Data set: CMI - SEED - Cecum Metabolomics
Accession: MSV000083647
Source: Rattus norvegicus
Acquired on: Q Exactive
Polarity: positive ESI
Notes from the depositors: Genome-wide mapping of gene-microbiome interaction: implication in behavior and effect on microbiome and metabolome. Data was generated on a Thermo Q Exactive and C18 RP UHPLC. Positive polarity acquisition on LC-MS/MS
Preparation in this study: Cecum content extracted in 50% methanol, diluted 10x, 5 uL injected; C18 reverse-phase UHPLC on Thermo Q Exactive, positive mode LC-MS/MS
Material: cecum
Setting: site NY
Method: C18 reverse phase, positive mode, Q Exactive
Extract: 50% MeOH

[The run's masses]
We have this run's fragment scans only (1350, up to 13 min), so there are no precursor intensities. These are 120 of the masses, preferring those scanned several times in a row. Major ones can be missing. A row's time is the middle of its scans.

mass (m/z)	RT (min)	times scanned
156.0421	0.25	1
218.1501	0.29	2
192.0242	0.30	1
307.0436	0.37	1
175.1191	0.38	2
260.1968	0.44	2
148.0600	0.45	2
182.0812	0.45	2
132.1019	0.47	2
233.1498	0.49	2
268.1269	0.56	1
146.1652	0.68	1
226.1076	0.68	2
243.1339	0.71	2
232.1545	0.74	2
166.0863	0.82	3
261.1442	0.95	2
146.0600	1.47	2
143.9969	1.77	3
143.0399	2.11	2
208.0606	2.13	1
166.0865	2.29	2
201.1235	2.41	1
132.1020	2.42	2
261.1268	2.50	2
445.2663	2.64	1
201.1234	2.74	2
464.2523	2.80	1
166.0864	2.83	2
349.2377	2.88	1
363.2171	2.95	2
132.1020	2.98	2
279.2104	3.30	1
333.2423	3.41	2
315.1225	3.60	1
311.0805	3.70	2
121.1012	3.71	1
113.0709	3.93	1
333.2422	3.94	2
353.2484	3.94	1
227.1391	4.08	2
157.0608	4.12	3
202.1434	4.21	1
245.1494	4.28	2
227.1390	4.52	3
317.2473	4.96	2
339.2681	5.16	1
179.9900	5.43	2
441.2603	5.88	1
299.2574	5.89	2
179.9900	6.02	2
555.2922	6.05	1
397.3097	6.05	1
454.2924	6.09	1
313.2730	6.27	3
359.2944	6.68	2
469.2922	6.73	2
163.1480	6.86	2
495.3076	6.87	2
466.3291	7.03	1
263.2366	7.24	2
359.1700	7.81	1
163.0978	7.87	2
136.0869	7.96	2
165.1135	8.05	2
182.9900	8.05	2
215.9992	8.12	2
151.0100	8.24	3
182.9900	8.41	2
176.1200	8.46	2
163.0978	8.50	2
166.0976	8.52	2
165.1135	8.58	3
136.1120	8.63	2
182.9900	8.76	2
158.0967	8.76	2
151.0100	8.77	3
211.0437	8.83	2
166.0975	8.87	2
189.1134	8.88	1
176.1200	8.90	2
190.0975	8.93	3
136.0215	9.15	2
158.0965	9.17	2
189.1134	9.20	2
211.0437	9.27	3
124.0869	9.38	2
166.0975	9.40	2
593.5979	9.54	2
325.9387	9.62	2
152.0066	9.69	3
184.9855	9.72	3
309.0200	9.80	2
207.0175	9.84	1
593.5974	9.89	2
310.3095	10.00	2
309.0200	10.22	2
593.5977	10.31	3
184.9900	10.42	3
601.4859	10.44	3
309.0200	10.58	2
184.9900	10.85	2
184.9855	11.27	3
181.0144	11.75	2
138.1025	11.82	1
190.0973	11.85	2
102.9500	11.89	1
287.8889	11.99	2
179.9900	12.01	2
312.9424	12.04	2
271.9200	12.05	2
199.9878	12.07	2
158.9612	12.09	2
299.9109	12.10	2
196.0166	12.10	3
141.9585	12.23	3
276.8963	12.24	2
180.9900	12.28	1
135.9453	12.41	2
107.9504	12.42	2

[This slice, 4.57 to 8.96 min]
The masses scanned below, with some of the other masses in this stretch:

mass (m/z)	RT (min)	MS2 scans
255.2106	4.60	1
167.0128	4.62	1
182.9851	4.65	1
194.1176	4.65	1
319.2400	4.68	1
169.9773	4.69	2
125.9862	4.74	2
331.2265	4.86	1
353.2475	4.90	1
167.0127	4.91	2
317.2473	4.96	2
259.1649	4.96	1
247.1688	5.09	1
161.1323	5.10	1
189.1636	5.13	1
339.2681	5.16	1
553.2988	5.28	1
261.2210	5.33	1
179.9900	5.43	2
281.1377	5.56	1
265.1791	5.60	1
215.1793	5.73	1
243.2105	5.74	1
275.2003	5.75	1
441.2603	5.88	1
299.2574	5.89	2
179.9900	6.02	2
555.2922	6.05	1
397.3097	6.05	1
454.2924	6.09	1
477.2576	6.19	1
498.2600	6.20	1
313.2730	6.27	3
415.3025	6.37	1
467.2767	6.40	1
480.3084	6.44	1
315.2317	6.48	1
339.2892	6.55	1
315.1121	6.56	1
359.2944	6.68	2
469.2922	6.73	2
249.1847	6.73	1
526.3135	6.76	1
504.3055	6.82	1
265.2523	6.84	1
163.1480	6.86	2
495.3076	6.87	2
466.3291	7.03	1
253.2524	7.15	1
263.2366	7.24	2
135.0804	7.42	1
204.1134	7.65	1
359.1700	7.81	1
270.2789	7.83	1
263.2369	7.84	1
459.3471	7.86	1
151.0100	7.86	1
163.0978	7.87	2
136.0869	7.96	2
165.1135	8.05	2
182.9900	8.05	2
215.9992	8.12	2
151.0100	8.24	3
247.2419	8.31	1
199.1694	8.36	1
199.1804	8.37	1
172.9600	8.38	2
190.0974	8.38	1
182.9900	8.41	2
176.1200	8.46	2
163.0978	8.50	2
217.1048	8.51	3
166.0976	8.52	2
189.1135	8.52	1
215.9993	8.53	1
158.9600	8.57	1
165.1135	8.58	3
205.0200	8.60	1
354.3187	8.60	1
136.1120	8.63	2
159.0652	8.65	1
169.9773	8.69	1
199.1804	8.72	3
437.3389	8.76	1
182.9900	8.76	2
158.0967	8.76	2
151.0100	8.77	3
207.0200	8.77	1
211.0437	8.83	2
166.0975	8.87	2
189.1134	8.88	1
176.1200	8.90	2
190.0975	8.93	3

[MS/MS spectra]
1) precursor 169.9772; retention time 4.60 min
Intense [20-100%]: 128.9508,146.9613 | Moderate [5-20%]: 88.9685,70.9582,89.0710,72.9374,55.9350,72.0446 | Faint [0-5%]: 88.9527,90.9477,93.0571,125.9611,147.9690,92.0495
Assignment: Reads as inorganic or metal-containing ion.

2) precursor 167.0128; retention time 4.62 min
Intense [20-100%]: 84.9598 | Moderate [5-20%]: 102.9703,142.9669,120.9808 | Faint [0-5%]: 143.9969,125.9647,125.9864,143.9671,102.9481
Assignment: Reads as inorganic or metal-containing ion.

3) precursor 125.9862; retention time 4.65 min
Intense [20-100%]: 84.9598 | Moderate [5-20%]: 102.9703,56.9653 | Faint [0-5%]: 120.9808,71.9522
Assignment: Reads as calcium adduct ion (CaC3H4NO2+).

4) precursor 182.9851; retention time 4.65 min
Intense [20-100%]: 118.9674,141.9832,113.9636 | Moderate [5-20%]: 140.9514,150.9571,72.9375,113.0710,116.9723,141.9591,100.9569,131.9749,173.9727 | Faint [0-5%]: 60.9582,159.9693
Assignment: Reads as inorganic or metal-containing ion.

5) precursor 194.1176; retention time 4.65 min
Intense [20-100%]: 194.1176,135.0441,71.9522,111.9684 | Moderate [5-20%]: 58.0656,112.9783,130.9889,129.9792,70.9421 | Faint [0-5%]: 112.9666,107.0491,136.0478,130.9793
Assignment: Ion C11H16NO2+, likely [M]+ of C11H16NO2; structure open.

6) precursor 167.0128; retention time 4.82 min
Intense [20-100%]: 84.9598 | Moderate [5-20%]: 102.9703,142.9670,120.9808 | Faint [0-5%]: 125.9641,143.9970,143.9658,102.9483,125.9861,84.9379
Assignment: Reads as inorganic or metal-containing ion.

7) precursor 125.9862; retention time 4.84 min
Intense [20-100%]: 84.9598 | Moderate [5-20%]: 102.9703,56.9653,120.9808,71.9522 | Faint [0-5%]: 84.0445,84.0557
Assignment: Reads as calcium adduct ion (CaC3H4NO2+).

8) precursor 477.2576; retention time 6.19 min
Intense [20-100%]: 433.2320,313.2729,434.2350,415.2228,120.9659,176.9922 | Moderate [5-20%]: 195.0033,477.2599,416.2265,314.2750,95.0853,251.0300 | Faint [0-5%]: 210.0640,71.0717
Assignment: Ion C21H43NaO8P+, likely [M+Na]+ of C21H43O8P; structure open. Class: Glycerophospholipids. This ion alone may not settle the call.
Fragment ions:
  477.2599 precursor
  433.2320 C19H39NaO7P+ (C2H4O lost)
  313.2729 C19H37O3+ (C2H6NaO5P lost)
  251.0300 C6H13NaO7P+
  195.0033 C3H9NaO6P+
  176.9922 C3H7NaO5P+
  95.0853 C7H11+

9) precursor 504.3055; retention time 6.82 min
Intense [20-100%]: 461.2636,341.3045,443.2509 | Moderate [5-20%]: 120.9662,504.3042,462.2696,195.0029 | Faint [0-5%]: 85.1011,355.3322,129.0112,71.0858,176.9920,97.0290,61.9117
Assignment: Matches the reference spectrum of LPE 18:0: C23H48NO7P, ion [M+Na]+. Class: lysophosphatidylethanolamine.
Fragment ions:
  504.3042 precursor
  461.2636 C21H43NaO7P+ (C2H5N lost)
  341.3045 C21H41O3+ (C2H7NNaO4P lost)
  195.0029 C3H9NaO6P+
  176.9920 C3H7NaO5P+

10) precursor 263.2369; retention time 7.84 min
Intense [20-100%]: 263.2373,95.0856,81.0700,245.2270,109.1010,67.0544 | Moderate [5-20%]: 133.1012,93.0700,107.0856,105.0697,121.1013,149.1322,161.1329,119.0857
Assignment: The ion is C18H31O+. Class: Fatty Acyls.
Fragment ions:
  263.2373 precursor
  245.2270 C18H29+ (H2O lost)
  161.1329 C12H17+ (C6H14O lost)
  149.1322 C11H17+ (C7H14O lost)
  133.1012 C10H13+ (C8H18O lost)
  121.1013 C9H13+ (C9H18O lost)
  119.0857 C9H11+ (C9H20O lost)
  109.1010 C8H13+ (C10H18O lost)
  107.0856 C8H11+ (C10H20O lost)
  105.0697 C8H9+ (C10H22O lost)
  95.0856 C7H11+ (C11H20O lost)
  93.0700 C7H9+ (C11H22O lost)
  81.0700 C6H9+ (C12H22O lost)
  67.0544 C5H7+ (C13H24O lost)

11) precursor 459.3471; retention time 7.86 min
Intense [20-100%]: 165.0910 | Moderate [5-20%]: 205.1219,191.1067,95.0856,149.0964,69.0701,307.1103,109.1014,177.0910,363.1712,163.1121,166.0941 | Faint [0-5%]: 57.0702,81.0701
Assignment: Ion C29H47O4+, likely [M+H]+ of C29H46O4; structure open. Class: Prenol lipids.
Structure candidates for C29H46O4 [M+H]+, most likely first:
  CC(=CCCC(C)CCCC(C)CCCC1(C)CCc2c(C)c(O)c(C)c(C)c2O1)C(=O)O (in silico), p=0.09
  Cc1c(C)c2c(c(C=O)c1O)CCC(C)(C(=O)CCC(C)CCCC(C)CCCC(C)C)O2, p=0.07
  Cc1c(C)c2c(c(C)c1OCCCCC(=O)O)CCC(C)(C=CCC(C)CCCC(C)C)O2, p=0.04
  other, p=0.80
Fragment ions:
  205.1219 C13H17O2+
  191.1067 C12H15O2+
  177.0910 C11H13O2+
  165.0910 C10H13O2+
  163.1121 C11H15O+
  149.0964 C10H13O+
  109.1014 C8H13+
  95.0856 C7H11+
  81.0701 C6H9+
  69.0701 C5H9+
  57.0702 C4H9+

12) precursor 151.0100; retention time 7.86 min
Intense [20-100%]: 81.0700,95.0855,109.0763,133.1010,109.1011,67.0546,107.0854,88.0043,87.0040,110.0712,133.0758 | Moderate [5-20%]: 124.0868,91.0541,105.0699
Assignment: Unassigned.

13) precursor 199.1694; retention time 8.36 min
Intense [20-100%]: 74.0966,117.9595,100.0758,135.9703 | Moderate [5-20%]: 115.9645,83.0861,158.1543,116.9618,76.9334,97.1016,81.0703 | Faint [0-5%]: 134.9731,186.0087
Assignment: Ion C12H23O2+, likely [M+H]+ of C12H22O2; structure open. Much of the strong signal is not assigned to this ion.

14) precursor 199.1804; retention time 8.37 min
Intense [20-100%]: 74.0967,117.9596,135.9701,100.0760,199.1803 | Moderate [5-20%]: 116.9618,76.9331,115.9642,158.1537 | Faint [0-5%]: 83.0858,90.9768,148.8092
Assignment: Ion C11H23N2O+, likely [M+H]+ of C11H22N2O; structure open. Much of the strong signal is not assigned to this ion.

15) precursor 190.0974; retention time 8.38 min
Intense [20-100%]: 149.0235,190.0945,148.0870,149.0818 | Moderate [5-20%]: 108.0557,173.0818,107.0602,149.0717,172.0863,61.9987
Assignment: Losses from the precursor: C2H2O to 148.0870. By mass alone: 172.0863 C10H10N3+, 148.0870 C8H10N3+, 108.0557 C5H6N3+, 107.0602 C6H7N2+.

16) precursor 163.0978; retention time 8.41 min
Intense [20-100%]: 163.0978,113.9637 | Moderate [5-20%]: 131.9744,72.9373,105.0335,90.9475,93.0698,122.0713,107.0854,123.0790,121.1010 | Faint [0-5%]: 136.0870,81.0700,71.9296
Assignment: Tentative composition C8H11N4+. This spectrum alone may not be enough to confirm it.

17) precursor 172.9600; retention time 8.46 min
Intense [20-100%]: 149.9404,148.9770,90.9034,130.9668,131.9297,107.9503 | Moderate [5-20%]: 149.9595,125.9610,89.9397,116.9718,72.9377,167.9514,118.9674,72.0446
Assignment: Reads as inorganic or metal-containing ion.

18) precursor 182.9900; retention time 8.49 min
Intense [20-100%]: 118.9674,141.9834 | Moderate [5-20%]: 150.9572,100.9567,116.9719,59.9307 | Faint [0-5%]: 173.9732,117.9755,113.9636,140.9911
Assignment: Reads as inorganic or metal-containing ion.

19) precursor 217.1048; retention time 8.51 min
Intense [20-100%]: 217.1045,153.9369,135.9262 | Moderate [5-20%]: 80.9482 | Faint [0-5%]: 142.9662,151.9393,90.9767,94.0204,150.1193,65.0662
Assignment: Reads as inorganic or metal-containing ion.

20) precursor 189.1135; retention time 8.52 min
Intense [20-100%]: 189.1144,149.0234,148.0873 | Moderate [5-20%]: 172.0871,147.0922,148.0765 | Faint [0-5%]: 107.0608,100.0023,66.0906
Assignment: Ion C10H13N4+, likely [M+H]+ of C10H12N4; structure open.

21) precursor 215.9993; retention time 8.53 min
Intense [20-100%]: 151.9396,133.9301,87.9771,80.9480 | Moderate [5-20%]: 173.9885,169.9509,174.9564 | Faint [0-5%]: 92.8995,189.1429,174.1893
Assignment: Reads as inorganic or metal-containing ion.

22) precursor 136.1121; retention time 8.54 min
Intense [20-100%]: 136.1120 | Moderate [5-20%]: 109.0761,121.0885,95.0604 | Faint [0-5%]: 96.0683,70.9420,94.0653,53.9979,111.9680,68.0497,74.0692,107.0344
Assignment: The ion is C9H14N+.

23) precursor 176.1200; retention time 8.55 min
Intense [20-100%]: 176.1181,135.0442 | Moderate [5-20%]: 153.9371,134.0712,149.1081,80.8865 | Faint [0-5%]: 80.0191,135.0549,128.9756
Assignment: Losses from the precursor: HCN to 149.1081. By mass alone: 134.0712 C7H8N3+.

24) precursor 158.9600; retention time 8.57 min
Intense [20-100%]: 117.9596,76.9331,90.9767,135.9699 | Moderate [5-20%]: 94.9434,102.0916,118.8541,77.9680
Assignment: Reads as inorganic or metal-containing ion.

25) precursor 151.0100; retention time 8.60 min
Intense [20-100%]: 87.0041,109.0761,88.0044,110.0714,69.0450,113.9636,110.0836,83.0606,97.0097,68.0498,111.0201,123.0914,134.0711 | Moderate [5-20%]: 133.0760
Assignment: No annotation.

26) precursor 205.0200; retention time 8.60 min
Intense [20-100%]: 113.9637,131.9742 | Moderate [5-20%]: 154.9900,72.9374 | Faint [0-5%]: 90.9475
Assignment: Reads as inorganic or metal-containing ion.

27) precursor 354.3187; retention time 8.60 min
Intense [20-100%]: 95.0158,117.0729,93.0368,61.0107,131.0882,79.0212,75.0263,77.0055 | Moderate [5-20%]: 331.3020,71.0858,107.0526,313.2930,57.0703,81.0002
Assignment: By mass alone: 71.0858 C5H11+, 57.0703 C4H9+.

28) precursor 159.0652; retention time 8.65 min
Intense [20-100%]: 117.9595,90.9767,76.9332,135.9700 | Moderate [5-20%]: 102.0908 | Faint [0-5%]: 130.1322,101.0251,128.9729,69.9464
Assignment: Reads as inorganic or metal-containing ion.

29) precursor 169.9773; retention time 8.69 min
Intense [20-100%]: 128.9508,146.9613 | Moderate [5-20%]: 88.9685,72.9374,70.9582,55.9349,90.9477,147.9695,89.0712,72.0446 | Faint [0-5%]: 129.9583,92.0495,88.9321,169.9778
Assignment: Reads as inorganic or metal-containing ion.

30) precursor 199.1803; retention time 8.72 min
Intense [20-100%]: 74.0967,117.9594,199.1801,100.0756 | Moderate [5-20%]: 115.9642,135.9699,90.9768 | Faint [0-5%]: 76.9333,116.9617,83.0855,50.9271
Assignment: Ion C11H23N2O+, likely [M+H]+ of C11H22N2O; structure open. Class: Organic carbonic acids and derivatives.
Structure candidates for C11H22N2O [M+H]+, most likely first:
  3-cyclohexyl-1,1-diethylurea, CCN(CC)C(=O)NC1CCCCC1, p=0.49
  other, p=0.51
Fragment ions:
  199.1801 precursor
  100.0756 C5H10NO+ (C6H13N lost)
  74.0967 C4H12N+ (C7H11NO lost)

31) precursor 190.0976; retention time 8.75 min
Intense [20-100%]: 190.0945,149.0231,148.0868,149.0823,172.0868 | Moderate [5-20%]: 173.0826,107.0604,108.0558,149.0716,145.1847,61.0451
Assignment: Losses from the precursor: H2O to 172.0868, C2H2O to 148.0868. By mass alone: 172.0868 C10H10N3+, 149.0823 C7H9N4+, 148.0868 C8H10N3+, 108.0558 C5H6N3+, 107.0604 C6H7N2+.

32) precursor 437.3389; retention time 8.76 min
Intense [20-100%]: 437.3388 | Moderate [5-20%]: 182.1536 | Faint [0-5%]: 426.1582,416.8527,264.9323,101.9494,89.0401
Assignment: The ion is C28H46NaO2+. This ion alone may not settle the call.

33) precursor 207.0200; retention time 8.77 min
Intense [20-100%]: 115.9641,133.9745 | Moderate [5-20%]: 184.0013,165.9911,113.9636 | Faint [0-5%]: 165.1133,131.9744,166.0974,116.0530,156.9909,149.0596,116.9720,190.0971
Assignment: Reads as inorganic or metal-containing ion. This scan alone may not settle the call.

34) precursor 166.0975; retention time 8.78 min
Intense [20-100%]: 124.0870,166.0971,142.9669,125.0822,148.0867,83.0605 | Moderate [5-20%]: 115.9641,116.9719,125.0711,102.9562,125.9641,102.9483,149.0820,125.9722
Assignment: Ion C8H12N3O+, likely [M+H]+ of C8H11N3O; structure open.
Fragment ions:
  166.0971 precursor
  148.0867 C8H10N3+ (H2O lost)
  125.0711 C6H9N2O+ (C2H3N lost)
  124.0870 C6H10N3+ (C2H2O lost)
  83.0605 C4H7N2+ (C4H5NO lost)

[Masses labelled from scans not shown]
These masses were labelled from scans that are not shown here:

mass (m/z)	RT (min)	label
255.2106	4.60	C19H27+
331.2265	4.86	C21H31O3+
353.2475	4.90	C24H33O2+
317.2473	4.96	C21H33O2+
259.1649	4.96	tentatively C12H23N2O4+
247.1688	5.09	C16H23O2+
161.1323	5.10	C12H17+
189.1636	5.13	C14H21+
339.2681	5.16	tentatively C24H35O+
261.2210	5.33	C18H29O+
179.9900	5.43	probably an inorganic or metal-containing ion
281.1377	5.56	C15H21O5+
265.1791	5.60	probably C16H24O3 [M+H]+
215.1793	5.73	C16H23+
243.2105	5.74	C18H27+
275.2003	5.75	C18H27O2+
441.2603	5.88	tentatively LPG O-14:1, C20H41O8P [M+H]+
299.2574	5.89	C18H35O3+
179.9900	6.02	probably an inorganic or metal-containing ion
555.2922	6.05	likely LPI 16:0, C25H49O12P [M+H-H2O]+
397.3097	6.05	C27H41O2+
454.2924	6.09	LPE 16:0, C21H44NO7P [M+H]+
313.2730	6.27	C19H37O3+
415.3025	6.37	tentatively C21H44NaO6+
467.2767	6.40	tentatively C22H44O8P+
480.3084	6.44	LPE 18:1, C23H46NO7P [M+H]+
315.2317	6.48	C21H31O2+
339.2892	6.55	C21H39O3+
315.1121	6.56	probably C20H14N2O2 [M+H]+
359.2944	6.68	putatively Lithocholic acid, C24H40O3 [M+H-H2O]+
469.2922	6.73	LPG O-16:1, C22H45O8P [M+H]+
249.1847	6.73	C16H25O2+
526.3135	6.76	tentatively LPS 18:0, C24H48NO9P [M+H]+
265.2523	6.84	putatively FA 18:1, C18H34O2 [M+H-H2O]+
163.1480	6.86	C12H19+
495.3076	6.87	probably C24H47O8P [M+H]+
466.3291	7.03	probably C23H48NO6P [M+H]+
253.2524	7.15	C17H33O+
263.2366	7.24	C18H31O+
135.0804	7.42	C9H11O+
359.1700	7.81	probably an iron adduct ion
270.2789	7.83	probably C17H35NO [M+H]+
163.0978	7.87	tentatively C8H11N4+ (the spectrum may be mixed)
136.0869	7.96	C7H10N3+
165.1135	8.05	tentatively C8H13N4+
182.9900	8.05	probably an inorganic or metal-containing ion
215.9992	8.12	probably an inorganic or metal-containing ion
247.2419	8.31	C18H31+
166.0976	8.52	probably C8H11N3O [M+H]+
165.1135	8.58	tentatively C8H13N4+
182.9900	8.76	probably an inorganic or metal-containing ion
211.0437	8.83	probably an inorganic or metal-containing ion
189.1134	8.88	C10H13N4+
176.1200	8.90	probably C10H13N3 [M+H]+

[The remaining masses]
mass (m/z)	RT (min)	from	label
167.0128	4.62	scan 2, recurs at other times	probably an inorganic or metal-containing ion (perhaps background, or a peak's tail)
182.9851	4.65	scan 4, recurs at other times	probably an inorganic or metal-containing ion (perhaps background, or a peak's tail)
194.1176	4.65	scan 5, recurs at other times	probably C11H16NO2 [M]+ (perhaps background, or a peak's tail)
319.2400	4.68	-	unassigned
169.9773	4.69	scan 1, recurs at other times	probably an inorganic or metal-containing ion (perhaps background, or a peak's tail)
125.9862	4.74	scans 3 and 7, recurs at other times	probably a calcium adduct ion (perhaps background, or a peak's tail)
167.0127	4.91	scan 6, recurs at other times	probably an inorganic or metal-containing ion (perhaps background, or a peak's tail)
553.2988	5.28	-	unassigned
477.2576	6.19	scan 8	probably C21H43O8P [M+Na]+
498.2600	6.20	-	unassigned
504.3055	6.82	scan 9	putatively LPE 18:0, C23H48NO7P [M+Na]+
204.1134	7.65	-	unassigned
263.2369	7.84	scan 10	C18H31O+
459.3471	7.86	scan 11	probably C29H46O4 [M+H]+
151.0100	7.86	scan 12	unassigned
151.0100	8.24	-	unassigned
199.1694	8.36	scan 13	probably C12H22O2 [M+H]+ (the spectrum may be mixed)
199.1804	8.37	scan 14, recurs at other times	probably C11H22N2O [M+H]+ (the spectrum may be mixed) (perhaps background, or a peak's tail)
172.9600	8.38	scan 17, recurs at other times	probably an inorganic or metal-containing ion (perhaps background, or a peak's tail)
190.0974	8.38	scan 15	unassigned
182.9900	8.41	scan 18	probably an inorganic or metal-containing ion
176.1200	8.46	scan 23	unassigned
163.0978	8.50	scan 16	tentatively C8H11N4+
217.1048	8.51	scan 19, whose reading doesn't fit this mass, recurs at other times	unassigned (perhaps background, or a peak's tail)
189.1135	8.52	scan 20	probably C10H12N4 [M+H]+
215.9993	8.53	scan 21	probably an inorganic or metal-containing ion
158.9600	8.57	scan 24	probably an inorganic or metal-containing ion
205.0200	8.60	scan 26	probably an inorganic or metal-containing ion
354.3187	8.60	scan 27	unassigned
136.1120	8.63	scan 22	probably C9H14N+
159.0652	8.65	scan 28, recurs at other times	probably an inorganic or metal-containing ion (perhaps background, or a peak's tail)
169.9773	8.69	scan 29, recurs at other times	probably an inorganic or metal-containing ion (perhaps background, or a peak's tail)
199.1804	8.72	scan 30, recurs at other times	probably C11H22N2O [M+H]+ (perhaps background, or a peak's tail)
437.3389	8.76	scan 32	probably C28H46NaO2+
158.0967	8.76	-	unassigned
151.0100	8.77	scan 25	unassigned
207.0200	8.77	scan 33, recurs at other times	probably an inorganic or metal-containing ion (perhaps background, or a peak's tail)
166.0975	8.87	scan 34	probably C8H11N3O [M+H]+
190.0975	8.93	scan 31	unassigned